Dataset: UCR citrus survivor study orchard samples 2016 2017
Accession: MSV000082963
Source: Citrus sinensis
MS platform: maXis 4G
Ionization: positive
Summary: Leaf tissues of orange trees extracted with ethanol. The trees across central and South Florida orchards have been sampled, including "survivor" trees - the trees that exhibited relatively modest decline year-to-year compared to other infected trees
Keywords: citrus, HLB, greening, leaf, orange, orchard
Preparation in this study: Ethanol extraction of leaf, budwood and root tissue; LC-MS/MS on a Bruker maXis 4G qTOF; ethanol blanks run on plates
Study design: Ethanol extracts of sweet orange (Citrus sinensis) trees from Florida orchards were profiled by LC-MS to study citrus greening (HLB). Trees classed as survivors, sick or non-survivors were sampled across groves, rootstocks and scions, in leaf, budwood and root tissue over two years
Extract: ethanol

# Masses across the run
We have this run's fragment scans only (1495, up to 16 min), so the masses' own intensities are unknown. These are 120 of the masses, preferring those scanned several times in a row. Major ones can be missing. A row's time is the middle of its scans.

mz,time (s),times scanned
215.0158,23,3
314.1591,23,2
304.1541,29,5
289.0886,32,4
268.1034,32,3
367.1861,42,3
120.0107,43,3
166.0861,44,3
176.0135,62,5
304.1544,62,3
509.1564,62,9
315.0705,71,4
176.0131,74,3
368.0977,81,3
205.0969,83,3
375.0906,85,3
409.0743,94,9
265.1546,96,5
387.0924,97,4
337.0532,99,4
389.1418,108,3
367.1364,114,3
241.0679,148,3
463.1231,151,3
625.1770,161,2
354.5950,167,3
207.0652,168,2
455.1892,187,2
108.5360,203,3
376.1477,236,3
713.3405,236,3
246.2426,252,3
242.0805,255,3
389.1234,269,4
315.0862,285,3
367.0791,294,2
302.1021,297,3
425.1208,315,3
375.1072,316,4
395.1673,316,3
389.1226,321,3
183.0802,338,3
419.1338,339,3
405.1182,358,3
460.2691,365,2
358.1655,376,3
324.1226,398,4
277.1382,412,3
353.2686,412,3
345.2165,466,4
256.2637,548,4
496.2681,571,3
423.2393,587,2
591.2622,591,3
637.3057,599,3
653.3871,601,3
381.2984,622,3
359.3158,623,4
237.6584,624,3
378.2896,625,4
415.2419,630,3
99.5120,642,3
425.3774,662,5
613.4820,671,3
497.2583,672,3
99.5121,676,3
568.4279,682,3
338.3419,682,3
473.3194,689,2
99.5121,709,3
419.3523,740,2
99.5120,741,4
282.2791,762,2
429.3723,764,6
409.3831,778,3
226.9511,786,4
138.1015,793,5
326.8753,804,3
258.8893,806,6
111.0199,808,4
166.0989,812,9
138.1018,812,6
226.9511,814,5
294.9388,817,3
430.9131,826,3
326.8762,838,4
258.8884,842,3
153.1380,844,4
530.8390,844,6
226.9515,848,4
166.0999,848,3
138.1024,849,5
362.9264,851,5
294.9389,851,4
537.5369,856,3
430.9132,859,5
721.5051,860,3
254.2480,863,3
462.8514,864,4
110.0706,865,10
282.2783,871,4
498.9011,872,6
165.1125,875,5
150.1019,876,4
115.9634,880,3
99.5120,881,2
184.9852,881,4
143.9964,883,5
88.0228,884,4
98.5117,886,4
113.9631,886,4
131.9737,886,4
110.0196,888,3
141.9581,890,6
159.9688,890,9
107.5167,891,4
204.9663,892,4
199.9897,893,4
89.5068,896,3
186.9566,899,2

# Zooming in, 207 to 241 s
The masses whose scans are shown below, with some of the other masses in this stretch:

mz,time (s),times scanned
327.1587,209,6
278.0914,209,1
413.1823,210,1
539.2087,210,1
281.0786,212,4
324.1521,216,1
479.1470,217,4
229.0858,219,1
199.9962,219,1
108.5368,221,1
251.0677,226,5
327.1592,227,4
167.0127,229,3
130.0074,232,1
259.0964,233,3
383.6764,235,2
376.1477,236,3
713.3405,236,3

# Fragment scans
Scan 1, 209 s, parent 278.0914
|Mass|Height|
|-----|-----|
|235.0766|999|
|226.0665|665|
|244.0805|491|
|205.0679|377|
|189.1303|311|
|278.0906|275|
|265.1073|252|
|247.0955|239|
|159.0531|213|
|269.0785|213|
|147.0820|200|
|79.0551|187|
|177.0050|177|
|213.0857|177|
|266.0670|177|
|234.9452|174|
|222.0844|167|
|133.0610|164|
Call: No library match. No confident formula. Fragments with one fitting formula: 79.0551 C6H7+.

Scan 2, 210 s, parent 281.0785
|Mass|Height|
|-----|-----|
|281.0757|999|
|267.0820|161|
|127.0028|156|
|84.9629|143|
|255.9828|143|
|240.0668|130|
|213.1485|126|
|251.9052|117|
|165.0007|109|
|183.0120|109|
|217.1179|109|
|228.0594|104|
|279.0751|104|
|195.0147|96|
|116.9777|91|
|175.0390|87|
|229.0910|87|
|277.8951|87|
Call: Ion formula C15H14NaO4+; adduct and structure open. This ion alone may not settle the call. Some main peaks are unassigned, so the spectrum may be mixed.

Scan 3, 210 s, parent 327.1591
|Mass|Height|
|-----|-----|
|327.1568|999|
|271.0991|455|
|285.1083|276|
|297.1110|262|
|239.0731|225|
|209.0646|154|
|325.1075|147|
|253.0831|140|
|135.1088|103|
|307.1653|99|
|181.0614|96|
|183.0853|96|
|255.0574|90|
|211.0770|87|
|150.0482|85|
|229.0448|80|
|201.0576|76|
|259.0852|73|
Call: Best ion formula, uncertain: C20H23O4+.

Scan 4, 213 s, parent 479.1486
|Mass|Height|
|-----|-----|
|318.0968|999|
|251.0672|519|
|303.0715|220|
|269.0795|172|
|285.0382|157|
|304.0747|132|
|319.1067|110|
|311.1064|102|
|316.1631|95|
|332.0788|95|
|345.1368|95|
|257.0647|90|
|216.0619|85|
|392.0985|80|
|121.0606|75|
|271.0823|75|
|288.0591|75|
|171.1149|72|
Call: Best ion formula, uncertain: C21H28NaO11+. This scan alone may not settle the call. Estimated probability 0.76.
Fragment ions:
  251.0672 C14H12NaO3+
  269.0795 C14H14NaO4+
  271.0823 C12H15O7+
  285.0382 C13H10NaO6+
  303.0715 C12H15O9+

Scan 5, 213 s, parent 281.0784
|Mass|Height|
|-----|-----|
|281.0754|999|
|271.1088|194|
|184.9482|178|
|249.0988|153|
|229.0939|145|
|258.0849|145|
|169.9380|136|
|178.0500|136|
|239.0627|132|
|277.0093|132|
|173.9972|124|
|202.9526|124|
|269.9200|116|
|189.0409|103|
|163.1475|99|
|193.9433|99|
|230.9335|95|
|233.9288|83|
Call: Best ion formula, uncertain: C15H14NaO4+. This ion alone may not settle the call. Some main peaks are unassigned, so the spectrum may be mixed.

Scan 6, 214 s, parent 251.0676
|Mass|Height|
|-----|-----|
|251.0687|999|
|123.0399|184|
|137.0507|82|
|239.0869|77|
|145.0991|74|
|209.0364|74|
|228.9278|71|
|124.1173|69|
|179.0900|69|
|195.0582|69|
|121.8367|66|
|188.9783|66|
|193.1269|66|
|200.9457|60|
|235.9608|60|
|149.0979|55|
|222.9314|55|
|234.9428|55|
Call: Best ion formula, uncertain: C14H12NaO3+. This ion alone may not settle the call.

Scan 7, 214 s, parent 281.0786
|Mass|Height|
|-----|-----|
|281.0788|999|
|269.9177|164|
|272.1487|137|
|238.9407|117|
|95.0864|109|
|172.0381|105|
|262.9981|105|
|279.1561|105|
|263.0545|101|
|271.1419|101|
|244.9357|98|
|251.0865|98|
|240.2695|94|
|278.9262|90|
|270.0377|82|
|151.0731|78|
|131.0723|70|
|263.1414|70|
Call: Ion formula C15H14NaO4+; adduct and structure open. This ion alone may not settle the call.

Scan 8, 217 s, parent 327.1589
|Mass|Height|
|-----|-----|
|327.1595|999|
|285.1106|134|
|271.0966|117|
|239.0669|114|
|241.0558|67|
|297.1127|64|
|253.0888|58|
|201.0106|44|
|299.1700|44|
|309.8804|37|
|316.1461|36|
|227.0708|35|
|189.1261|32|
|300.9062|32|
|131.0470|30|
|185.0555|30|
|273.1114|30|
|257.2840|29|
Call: Best ion formula, uncertain: C20H23O4+.

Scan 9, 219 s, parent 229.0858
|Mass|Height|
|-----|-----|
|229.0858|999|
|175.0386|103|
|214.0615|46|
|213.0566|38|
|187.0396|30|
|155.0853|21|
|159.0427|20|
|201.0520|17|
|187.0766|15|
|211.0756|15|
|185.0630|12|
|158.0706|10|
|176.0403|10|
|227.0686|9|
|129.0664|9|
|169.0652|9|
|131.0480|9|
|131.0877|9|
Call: C14H13O3+; most likely C14H12O3 as [M+H]+. No structure assigned. Estimated probability 0.96.
Fragment ions:
  131.0480 C9H7O+ (C5H6O2 lost)
  155.0853 C12H11+ (C2H2O3 lost)
  159.0427 C10H7O2+ (C4H6O lost)
  169.0652 C12H9O+ (C2H4O2 lost)
  175.0386 C10H7O3+ (C4H6 lost)
  187.0396 C11H7O3+ (C3H6 lost)
  187.0766 C12H11O2+ (C2H2O lost)
  211.0756 C14H11O2+ (H2O lost)
  229.0858 precursor
Structure candidates for C14H12O3 [M+H]+, most likely first:
  Seselin, CC1(C)C=Cc2c(ccc3ccc(=O)oc23)O1, p=19%
  Xanthyletin, CC1(C)C=Cc2cc3ccc(=O)oc3cc2O1, p=11%
  other, p=70%

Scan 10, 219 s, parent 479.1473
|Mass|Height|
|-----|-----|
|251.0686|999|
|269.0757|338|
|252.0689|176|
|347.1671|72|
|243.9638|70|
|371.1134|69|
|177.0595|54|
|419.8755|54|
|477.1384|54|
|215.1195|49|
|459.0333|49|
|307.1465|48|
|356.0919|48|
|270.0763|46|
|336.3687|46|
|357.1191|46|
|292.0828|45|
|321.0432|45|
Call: Ion formula C28H24NaO6+; adduct and structure open. This scan alone may not settle the call. Estimated probability 0.93.
Fragment ions:
  269.0757 C14H14NaO4+

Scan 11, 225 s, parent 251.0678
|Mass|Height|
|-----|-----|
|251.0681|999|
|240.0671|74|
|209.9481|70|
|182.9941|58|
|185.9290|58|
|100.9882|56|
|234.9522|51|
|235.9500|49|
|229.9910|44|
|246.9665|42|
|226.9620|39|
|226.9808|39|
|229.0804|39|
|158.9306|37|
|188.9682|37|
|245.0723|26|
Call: Ion formula C14H12NaO3+; adduct and structure open. This ion alone may not settle the call.

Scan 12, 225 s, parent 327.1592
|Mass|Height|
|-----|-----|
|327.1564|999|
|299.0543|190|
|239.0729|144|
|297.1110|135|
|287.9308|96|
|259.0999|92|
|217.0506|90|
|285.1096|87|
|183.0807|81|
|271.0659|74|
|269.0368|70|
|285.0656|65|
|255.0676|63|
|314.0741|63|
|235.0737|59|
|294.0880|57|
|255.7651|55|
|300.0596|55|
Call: Best ion formula, uncertain: C20H23O4+.

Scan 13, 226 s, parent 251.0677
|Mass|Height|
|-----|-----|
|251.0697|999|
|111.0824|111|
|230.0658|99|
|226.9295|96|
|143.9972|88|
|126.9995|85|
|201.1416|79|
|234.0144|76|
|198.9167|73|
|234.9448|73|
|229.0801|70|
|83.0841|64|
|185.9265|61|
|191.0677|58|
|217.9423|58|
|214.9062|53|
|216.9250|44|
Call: Ion formula C14H12NaO3+; adduct and structure open. This ion alone may not settle the call.

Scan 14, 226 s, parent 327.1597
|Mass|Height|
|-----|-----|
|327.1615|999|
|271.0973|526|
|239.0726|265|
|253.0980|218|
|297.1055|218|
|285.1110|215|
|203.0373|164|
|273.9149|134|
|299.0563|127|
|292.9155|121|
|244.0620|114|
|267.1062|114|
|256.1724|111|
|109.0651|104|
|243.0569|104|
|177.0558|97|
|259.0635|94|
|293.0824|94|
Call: Best ion formula, uncertain: C20H23O4+.

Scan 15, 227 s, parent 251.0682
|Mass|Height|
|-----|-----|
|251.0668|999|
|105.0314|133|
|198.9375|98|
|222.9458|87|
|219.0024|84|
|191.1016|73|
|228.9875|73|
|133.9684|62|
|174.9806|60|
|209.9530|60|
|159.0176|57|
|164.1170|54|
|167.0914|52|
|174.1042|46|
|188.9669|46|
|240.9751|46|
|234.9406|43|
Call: Ion formula C14H12NaO3+; adduct and structure open. This ion alone may not settle the call.

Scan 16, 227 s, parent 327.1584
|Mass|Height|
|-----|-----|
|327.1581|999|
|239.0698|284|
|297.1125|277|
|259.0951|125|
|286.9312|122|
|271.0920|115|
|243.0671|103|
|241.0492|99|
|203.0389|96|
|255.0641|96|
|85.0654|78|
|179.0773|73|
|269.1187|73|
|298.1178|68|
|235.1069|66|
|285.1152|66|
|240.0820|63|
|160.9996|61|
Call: Ion formula C20H23O4+; adduct and structure open.

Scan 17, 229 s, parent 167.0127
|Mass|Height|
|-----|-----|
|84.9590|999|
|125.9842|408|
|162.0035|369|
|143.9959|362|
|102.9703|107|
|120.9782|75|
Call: Reads as inorganic or metal-containing ion. Estimated probability 0.80.

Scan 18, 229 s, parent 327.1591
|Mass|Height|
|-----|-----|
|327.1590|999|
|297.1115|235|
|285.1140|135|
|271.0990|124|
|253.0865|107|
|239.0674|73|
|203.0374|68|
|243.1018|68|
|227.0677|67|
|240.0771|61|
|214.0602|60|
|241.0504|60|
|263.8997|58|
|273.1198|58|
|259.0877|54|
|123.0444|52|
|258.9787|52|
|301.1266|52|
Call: C20H23O4+; most likely C20H22O4 as [M+H]+. No structure assigned.

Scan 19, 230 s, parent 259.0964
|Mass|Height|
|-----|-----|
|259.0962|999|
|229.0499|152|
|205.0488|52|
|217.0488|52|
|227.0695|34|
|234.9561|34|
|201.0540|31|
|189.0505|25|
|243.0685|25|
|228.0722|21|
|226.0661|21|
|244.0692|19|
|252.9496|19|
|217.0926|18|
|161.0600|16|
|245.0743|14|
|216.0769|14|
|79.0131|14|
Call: Ion formula C15H15O4+; adduct and structure open. Estimated probability 0.99. Likely class: Coumarins and derivatives.
Fragment ions:
  161.0600 C10H9O2+ (C5H6O2 lost)
  201.0540 C12H9O3+ (C3H6O lost)
  205.0488 C11H9O4+ (C4H6 lost)
  217.0488 C12H9O4+ (C3H6 lost)
  227.0695 C14H11O3+ (CH4O lost)
  229.0499 C13H9O4+ (C2H6 lost)
  259.0962 precursor
Structure candidates for C15H14O4 [M+H]+, most likely first:
  Alloxanthoxyletin, COc1cc2oc(=O)ccc2c2c1C=CC(C)(C)O2, p=5%
  4-methoxy-8,8-dimethylpyrano[2,3-f]chromen-2-one, COc1cc(=O)oc2c3c(ccc12)OC(C)(C)C=C3, p=3%
  5-Methoxyseselin, COc1cc2c(c3oc(=O)ccc13)C=CC(C)(C)O2, p=3%
  other, p=89%

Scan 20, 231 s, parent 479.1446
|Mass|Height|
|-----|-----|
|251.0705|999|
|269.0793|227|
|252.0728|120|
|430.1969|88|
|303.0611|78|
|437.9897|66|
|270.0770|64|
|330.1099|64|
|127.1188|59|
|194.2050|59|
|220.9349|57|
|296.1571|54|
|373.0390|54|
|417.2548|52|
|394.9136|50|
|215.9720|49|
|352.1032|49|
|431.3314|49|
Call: Ion formula C28H24NaO6+; adduct and structure open. This scan alone may not settle the call. Estimated probability 0.95.
Fragment ions:
  251.0705 C16H11O3+
  303.0611 C17H12NaO4+

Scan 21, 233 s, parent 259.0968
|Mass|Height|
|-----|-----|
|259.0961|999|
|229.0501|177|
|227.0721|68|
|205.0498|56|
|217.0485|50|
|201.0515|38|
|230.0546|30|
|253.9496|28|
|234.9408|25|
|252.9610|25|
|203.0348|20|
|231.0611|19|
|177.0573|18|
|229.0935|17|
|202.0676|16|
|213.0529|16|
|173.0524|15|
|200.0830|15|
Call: Ion formula C15H15O4+; adduct and structure open. Estimated probability 1.00.
Fragment ions:
  203.0348 C11H7O4+ (C4H8 lost)
  205.0498 C11H9O4+ (C4H6 lost)
  213.0529 C13H9O3+ (C2H6O lost)
  217.0485 C12H9O4+ (C3H6 lost)
  229.0501 C13H9O4+ (C2H6 lost)
  259.0961 precursor
Structure candidates for C15H14O4 [M+H]+, most likely first:
  5-Methoxyseselin, COc1cc2c(c3oc(=O)ccc13)C=CC(C)(C)O2, p=7%
  Alloxanthoxyletin, COc1cc2oc(=O)ccc2c2c1C=CC(C)(C)O2, p=5%
  Xanthoxyletin, COc1c2c(cc3oc(=O)ccc13)OC(C)(C)C=C2, p=3%
  other, p=85%

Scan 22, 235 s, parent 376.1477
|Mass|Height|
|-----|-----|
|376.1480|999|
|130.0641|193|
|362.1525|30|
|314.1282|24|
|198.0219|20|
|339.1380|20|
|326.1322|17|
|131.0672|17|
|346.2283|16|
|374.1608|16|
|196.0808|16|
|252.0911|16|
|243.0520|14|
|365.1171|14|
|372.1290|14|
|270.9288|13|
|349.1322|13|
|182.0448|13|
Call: C18H22N3O6+; most likely C18H21N3O6 as [M+H]+. No structure assigned. This scan alone may not settle the call. Estimated probability 0.73.
Fragment ions:
  130.0641 C9H8N+
  182.0448 C8H8NO4+
  196.0808 C6H14NO6+
  326.1322 C14H20N3O6+ (C4H2 lost)
  376.1480 precursor
Structure candidates for C18H21N3O6 [M+H]+, most likely first:
  CC(NC(=O)CCC(NC(=O)Cc1c[nH]c2ccccc12)C(=O)O)C(=O)O (in silico), p=8%
  CCOC(=O)C(NC(=O)C(Cc1c[nH]c2ccccc12)=NO)C(=O)OCC, p=3%
  other, p=89%

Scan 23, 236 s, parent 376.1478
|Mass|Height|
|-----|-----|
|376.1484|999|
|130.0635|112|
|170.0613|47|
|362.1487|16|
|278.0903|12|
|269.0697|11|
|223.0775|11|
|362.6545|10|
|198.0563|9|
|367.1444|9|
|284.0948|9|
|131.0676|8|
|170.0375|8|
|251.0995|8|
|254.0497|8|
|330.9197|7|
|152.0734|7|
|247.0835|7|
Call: C18H22N3O6+; most likely C18H21N3O6 as [M+H]+. No structure assigned. This scan alone may not settle the call. Estimated probability 0.73.
Fragment ions:
  130.0635 C9H8N+
  170.0613 C11H8NO+
  198.0563 C12H8NO2+
  278.0903 C16H12N3O2+
  376.1484 precursor
Structure candidates for C18H21N3O6 [M+H]+, most likely first:
  CC(NC(=O)CCC(NC(=O)Cc1c[nH]c2ccccc12)C(=O)O)C(=O)O (in silico), p=8%
  CCOC(=O)C(NC(=O)C(Cc1c[nH]c2ccccc12)=NO)C(=O)OCC, p=3%
  other, p=89%

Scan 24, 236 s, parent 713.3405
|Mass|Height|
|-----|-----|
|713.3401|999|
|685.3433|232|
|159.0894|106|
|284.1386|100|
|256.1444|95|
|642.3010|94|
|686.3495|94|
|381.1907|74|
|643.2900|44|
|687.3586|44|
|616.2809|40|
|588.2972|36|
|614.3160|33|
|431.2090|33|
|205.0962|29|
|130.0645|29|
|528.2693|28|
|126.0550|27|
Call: C37H45N8O7+; most likely C37H44N8O7 as [M+H]+. No structure assigned. Estimated probability 0.94. Likely class: Carboxylic acids and derivatives.
Fragment ions:
  126.0550 C6H8NO2+
  130.0645 C9H8N+
  205.0962 C11H13N2O2+
  256.1444 C15H18N3O+
  284.1386 C16H18N3O2+
  616.2809 C33H38N5O7+ (C4H7N3 lost)
  642.3010 C34H40N7O6+ (C3H5NO lost)
  643.2900 C34H39N6O7+ (C3H6N2 lost)
  685.3433 C36H45N8O6+ (CO lost)
  713.3401 precursor
Structure candidates for C37H44N8O7 [M+H]+, most likely first:
  CC1NC(=O)CNC(=O)CNC(=O)C(Cc2ccccc2)NC(=O)C(Cc2c[nH]c3ccccc23)NC(=O)C2CCCN2C(=O)C2CCCN2C1=O (in silico), p=21%
  other, p=79%

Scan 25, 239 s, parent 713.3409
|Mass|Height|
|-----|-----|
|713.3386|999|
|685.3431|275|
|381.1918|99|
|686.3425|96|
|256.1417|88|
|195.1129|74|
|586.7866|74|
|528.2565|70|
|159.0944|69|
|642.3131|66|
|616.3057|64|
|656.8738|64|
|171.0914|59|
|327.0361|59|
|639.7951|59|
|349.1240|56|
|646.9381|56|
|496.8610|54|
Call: C37H45N8O7+; most likely C37H44N8O7 as [M+H]+. No structure assigned. Estimated probability 0.91. Likely class: Carboxylic acids and derivatives. This scan alone may not settle the call.
Fragment ions:
  171.0914 C11H11N2+
  195.1129 C10H15N2O2+
  685.3431 C36H45N8O6+ (CO lost)
  713.3386 precursor
Structure candidates for C37H44N8O7 [M+H]+, most likely first:
  CC1NC(=O)CNC(=O)CNC(=O)C(Cc2ccccc2)NC(=O)C(Cc2c[nH]c3ccccc23)NC(=O)C2CCCN2C(=O)C2CCCN2C1=O (in silico), p=19%
  other, p=81%

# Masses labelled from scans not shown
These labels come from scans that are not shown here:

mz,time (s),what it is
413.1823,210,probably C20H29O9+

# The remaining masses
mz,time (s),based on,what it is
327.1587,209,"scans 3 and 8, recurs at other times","tentatively C20H23O4+ (perhaps background, or a peak's tail)"
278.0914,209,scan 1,unlabelled
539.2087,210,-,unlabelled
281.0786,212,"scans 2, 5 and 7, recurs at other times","probably C15H14NaO4+ (the spectrum may be mixed) (perhaps background, or a peak's tail)"
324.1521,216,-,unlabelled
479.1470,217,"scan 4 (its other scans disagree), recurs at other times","tentatively C21H28NaO11+ (perhaps background, or a peak's tail)"
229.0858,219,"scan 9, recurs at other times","probably C14H12O3 [M+H]+ (perhaps background, or a peak's tail)"
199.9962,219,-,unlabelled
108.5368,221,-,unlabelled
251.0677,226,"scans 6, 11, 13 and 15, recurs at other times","tentatively C14H12NaO3+ (perhaps background, or a peak's tail)"
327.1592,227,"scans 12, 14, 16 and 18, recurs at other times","probably C20H22O4 [M+H]+ (perhaps background, or a peak's tail)"
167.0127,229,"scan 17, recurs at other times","probably an inorganic or metal-containing ion (perhaps background, or a peak's tail)"
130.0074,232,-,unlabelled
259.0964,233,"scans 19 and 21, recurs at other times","C15H15O4+ (perhaps background, or a peak's tail)"
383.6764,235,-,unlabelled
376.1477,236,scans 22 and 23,probably C18H21N3O6 [M+H]+
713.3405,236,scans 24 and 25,probably C37H44N8O7 [M+H]+